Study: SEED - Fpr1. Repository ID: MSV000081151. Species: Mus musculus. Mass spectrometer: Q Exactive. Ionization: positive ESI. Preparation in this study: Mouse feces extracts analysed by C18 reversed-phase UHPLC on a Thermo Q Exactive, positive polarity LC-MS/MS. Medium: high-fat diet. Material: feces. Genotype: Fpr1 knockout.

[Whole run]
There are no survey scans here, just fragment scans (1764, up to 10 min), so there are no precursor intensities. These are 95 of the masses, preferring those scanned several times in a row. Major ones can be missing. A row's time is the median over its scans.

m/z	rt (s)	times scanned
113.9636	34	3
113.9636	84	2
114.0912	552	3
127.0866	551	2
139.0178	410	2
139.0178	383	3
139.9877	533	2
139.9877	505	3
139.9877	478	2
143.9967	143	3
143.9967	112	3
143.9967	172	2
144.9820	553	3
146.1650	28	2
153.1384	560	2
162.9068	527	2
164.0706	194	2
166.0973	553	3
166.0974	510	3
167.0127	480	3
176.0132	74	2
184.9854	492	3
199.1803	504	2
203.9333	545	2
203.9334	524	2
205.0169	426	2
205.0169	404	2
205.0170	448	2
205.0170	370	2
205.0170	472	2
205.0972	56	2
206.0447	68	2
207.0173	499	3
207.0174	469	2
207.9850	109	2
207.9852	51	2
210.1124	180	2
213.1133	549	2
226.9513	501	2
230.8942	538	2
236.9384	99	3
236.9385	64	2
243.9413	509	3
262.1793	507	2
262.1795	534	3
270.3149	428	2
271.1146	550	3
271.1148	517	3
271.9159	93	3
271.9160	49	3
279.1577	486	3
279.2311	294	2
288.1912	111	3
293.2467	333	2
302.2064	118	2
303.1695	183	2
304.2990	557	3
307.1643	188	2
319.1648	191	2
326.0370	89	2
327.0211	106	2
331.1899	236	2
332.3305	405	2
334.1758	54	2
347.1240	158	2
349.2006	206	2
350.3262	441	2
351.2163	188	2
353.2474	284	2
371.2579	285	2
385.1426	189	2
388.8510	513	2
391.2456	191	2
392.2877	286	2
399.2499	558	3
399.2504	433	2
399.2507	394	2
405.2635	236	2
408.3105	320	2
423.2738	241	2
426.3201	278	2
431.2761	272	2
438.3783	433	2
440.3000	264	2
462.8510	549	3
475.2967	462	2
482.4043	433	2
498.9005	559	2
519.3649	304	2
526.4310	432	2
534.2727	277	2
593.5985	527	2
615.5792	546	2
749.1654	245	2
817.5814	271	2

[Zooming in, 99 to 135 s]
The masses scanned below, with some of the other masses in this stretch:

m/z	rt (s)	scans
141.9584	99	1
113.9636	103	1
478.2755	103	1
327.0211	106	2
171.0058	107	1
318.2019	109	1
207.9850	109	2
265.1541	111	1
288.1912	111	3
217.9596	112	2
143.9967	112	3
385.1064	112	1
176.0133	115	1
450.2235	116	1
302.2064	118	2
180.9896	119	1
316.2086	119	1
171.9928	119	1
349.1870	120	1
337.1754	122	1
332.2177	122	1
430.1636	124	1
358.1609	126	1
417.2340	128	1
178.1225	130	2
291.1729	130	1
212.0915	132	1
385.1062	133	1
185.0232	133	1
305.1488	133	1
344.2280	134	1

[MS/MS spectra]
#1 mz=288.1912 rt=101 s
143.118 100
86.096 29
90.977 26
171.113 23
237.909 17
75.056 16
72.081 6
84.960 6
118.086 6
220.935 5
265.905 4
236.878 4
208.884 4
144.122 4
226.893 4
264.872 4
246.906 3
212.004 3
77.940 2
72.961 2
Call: C13H26N3O4+; most likely C13H25N3O4 as [M+H]+. No structure assigned.
Candidates for C13H25N3O4 [M+H]+, with the chance of each:
- Gly-Ile-Val, CCC(C)C(NC(=O)CN)C(=O)NC(C(=O)O)C(C)C, p=21%
- Gly-Leu-Val, CC(C)CC(NC(=O)CN)C(=O)NC(C(=O)O)C(C)C, p=10%
- not listed, p=69%
Peak assignments:
- 171.113 = C8H15N2O2+
- 143.118 = C7H15N2O+
- 118.086 = C5H12NO2+
- 86.096 = C5H12N+
- 75.056 = C2H7N2O+
- 72.081 = C4H10N+

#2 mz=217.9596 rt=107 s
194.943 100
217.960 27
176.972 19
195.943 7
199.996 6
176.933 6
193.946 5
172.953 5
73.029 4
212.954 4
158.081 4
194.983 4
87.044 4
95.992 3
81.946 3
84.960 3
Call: Likely inorganic or metal-containing ion.

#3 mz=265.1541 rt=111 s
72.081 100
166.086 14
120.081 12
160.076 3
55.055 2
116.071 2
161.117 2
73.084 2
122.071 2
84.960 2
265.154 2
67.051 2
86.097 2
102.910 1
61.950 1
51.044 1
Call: Likely Valylphenylalanine, CC(C)C(N)C(=O)NC(Cc1ccccc1)C(=O)O or a close isomer (C14H20N2O3, [M+H]+). Likely class: Carboxylic acids and derivatives.
Peak assignments:
- 265.154 = precursor
- 166.086 = C9H12NO2+ (C5H9NO lost)
- 120.081 = C8H10N+
- 72.081 = C4H10N+

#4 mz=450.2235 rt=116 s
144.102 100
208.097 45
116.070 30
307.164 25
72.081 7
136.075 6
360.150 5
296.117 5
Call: Low-mass fragments fit 144.102 C7H14NO2+, 116.070 C5H10NO2+, 72.081 C4H10N+.

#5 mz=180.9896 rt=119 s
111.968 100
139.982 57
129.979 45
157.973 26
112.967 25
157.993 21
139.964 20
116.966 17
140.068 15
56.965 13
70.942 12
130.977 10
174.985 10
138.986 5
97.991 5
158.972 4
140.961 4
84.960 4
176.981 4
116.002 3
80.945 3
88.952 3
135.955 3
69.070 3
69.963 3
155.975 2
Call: Likely inorganic or metal-containing ion.

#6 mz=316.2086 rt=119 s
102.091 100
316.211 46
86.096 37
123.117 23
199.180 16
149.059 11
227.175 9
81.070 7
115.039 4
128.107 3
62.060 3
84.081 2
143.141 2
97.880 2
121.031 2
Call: Low-mass fragments fit 123.117 C9H15+, 102.091 C5H12NO+, 86.096 C5H12N+, 81.070 C6H9+. Possible markers: 86.096 (leucine or isoleucine immonium).

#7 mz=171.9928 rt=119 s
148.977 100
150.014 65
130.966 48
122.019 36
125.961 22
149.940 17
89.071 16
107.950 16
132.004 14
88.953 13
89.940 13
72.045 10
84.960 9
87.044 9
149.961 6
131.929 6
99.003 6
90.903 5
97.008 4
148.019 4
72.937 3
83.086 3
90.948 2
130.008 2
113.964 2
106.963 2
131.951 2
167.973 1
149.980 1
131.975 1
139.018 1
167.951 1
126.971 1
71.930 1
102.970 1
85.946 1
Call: Likely inorganic or metal-containing ion.

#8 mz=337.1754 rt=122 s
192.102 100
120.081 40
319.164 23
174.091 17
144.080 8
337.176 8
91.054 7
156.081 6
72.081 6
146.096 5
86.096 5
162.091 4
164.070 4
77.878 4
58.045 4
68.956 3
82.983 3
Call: C17H25N2O5+; most likely C17H24N2O5 as [M+H]+. No structure assigned.
Peak assignments:
- 337.176 = precursor
- 319.164 = C17H23N2O4+ (H2O lost)
- 192.102 = C11H14NO2+
- 174.091 = C11H12NO+
- 164.070 = C9H10NO2+
- 162.091 = C10H12NO+
- 156.081 = C11H10N+
- 146.096 = C10H12N+
- 144.080 = C10H10N+
- 120.081 = C8H10N+
- 91.054 = C7H7+
- 86.096 = C5H12N+
- 72.081 = C4H10N+

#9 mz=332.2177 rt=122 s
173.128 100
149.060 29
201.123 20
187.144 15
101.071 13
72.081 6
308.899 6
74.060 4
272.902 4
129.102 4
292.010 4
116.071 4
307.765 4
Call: C15H30N3O5+; most likely C15H29N3O5 as [M+H]+. No structure assigned.
Candidates for C15H29N3O5 [M+H]+, with the chance of each:
- Thr-Val-Leu, CC(C)CC(NC(=O)C(NC(=O)C(N)C(C)O)C(C)C)C(=O)O, p=21%
- Thr-Val-Ile, CCC(C)C(NC(=O)C(NC(=O)C(N)C(C)O)C(C)C)C(=O)O, p=9%
- not listed, p=70%
Peak assignments:
- 201.123 = C9H17N2O3+
- 187.144 = C9H19N2O2+
- 173.128 = C8H17N2O2+
- 149.060 = C9H9O2+
- 101.071 = C4H9N2O+
- 74.060 = C3H8NO+
- 72.081 = C4H10N+

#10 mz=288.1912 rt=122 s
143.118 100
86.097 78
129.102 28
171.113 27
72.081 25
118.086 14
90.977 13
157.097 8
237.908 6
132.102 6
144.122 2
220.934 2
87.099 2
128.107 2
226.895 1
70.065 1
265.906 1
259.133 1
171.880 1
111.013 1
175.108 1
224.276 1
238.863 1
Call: C13H26N3O4+; most likely C13H25N3O4 as [M+H]+. No structure assigned.
Candidates for C13H25N3O4 [M+H]+, with the chance of each:
- Gly-Ile-Val, CCC(C)C(NC(=O)CN)C(=O)NC(C(=O)O)C(C)C, p=23%
- Gly-Leu-Val, CC(C)CC(NC(=O)CN)C(=O)NC(C(=O)O)C(C)C, p=7%
- not listed, p=70%
Peak assignments:
- 171.113 = C8H15N2O2+
- 157.097 = C7H13N2O2+
- 143.118 = C7H15N2O+
- 132.102 = C6H14NO2+
- 129.102 = C6H13N2O+
- 118.086 = C5H12NO2+
- 86.097 = C5H12N+
- 72.081 = C4H10N+

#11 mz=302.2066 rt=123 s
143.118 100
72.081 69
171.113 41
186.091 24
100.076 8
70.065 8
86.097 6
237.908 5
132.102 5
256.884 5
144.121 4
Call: C14H28N3O4+; most likely C14H27N3O4 as [M+H]+. No structure assigned.
Candidates for C14H27N3O4 [M+H]+, with the chance of each:
- Ala-Val-Ile, CCC(C)C(NC(=O)C(NC(=O)C(C)N)C(C)C)C(=O)O, p=17%
- Ala-Val-Leu, CC(C)CC(NC(=O)C(NC(=O)C(C)N)C(C)C)C(=O)O, p=12%
- not listed, p=71%
Peak assignments:
- 171.113 = C8H15N2O2+
- 143.118 = C7H15N2O+
- 132.102 = C6H14NO2+
- 100.076 = C5H10NO+
- 86.097 = C5H12N+
- 72.081 = C4H10N+
- 70.065 = C4H8N+

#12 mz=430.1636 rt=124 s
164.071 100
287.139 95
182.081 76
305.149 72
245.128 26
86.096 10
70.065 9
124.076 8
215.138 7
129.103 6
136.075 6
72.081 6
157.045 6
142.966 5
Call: Formula candidates: C18H28N3O7S+, score 0.59; C21H25ClN5O3+, score 0.08. The first would be C18H27N3O7S as [M+H]+. If C18H28N3O7S+: fragments: 305.149 C16H21N2O4+, 287.139 C16H19N2O3+, 245.128 C14H17N2O2+, 215.138 C10H19N2O3+, 182.081 C9H12NO3+, 164.071 C9H10NO2+, 157.045 C2H9N2O6+, 136.075 C8H10NO+, 129.103 C6H13N2O+, 124.076 C7H10NO+, 86.096 C5H12N+, 72.081 C4H10N+, 70.065 C4H8N+.

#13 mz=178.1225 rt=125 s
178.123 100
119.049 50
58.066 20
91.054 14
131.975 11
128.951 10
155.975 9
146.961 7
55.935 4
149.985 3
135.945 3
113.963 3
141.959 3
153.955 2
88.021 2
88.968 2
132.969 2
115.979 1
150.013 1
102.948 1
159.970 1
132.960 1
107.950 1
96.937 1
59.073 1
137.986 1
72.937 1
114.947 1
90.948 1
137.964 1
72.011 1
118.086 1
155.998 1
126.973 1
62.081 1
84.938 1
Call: The ion is C11H16NO+.
Peak assignments:
- 178.123 = precursor
- 119.049 = C8H7O+ (C3H9N lost)
- 91.054 = C7H7+ (C4H9NO lost)
- 58.066 = C3H8N+

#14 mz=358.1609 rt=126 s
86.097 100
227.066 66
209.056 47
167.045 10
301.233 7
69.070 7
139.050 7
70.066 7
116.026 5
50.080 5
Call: C15H24N3O7+; most likely C15H23N3O7 as [M+H]+. No structure assigned.
Peak assignments:
- 227.066 = C9H11N2O5+
- 209.056 = C9H9N2O4+
- 167.045 = C7H7N2O3+
- 139.050 = C6H7N2O2+
- 86.097 = C5H12N+
- 70.066 = C4H8N+
- 69.070 = C5H9+

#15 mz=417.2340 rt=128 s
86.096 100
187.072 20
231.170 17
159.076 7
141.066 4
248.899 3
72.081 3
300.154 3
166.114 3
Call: C18H33N4O7+; most likely C18H32N4O7 as [M+H]+. No structure assigned.
Peak assignments:
- 231.170 = C11H23N2O3+
- 187.072 = C7H11N2O4+
- 159.076 = C6H11N2O3+
- 141.066 = C6H9N2O2+
- 86.096 = C5H12N+

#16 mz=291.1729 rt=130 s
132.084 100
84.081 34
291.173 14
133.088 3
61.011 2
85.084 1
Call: C13H27N2O3S+; most likely C13H26N2O3S as [M+H]+. No structure assigned. Likely class: Carboxylic acids and derivatives.
Peak assignments:
- 291.173 = precursor
- 132.084 = C6H14NS+
- 84.081 = C5H10N+

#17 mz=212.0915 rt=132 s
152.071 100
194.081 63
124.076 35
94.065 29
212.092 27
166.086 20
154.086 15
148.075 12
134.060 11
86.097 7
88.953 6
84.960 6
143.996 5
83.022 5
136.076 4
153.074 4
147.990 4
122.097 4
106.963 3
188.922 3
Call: C10H14NO4+; most likely C10H13NO4 as [M+H]+. No structure assigned.
Peak assignments:
- 212.092 = precursor
- 194.081 = C10H12NO3+ (H2O lost)
- 166.086 = C9H12NO2+ (CH2O2 lost)
- 154.086 = C8H12NO2+ (C2H2O2 lost)
- 152.071 = C8H10NO2+ (C2H4O2 lost)
- 148.075 = C9H10NO+ (CH2O2 + H2O lost)
- 136.076 = C8H10NO+ (C2H4O3 lost)
- 134.060 = C8H8NO+ (C2H6O3 lost)
- 124.076 = C7H10NO+ (C3H4O3 lost)
- 94.065 = C6H8N+

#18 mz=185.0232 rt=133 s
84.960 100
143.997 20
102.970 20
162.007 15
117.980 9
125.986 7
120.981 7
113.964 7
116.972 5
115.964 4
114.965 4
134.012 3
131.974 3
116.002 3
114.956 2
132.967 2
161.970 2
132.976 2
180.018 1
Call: Likely calcium adduct ion: CaC5H9N2O3+.

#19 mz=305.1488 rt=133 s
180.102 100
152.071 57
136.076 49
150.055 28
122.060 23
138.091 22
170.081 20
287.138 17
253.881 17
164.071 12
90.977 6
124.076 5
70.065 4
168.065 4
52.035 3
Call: Tentative composition C16H21N2O4+. This ion alone may not settle the call.
Peak assignments:
- 287.138 = C16H19N2O3+ (H2O lost)
- 180.102 = C10H14NO2+
- 170.081 = C8H12NO3+
- 168.065 = C8H10NO3+
- 164.071 = C9H10NO2+
- 152.071 = C8H10NO2+
- 150.055 = C8H8NO2+
- 138.091 = C8H12NO+
- 136.076 = C8H10NO+
- 124.076 = C7H10NO+
- 122.060 = C7H8NO+
- 70.065 = C4H8N+

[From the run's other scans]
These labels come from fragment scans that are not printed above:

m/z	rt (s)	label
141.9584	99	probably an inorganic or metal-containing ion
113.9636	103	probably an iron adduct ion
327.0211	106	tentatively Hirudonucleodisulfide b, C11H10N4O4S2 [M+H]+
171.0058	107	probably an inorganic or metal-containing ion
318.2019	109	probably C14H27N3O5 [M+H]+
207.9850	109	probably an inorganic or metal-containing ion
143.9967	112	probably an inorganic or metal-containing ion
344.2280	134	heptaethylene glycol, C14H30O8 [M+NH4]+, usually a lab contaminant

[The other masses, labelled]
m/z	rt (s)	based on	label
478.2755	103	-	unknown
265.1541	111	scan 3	likely Valylphenylalanine or an isomer, C14H20N2O3 [M+H]+
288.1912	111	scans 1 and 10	probably C13H25N3O4 [M+H]+
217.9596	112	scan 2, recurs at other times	probably an inorganic or metal-containing ion (perhaps background, or a peak's tail)
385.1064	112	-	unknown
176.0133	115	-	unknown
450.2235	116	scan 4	unknown
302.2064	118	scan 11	probably C14H27N3O4 [M+H]+
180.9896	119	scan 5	probably an inorganic or metal-containing ion
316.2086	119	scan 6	unknown
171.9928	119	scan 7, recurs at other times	probably an inorganic or metal-containing ion (perhaps background, or a peak's tail)
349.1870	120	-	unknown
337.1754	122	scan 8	probably C17H24N2O5 [M+H]+
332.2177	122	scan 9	probably C15H29N3O5 [M+H]+
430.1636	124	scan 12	unknown
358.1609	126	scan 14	probably C15H23N3O7 [M+H]+
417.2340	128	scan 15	probably C18H32N4O7 [M+H]+
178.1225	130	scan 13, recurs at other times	C11H16NO+ (perhaps background, or a peak's tail)
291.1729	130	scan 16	probably C13H26N2O3S [M+H]+
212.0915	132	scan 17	probably C10H13NO4 [M+H]+
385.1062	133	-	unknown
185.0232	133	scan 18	probably a calcium adduct ion
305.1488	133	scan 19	tentatively C16H21N2O4+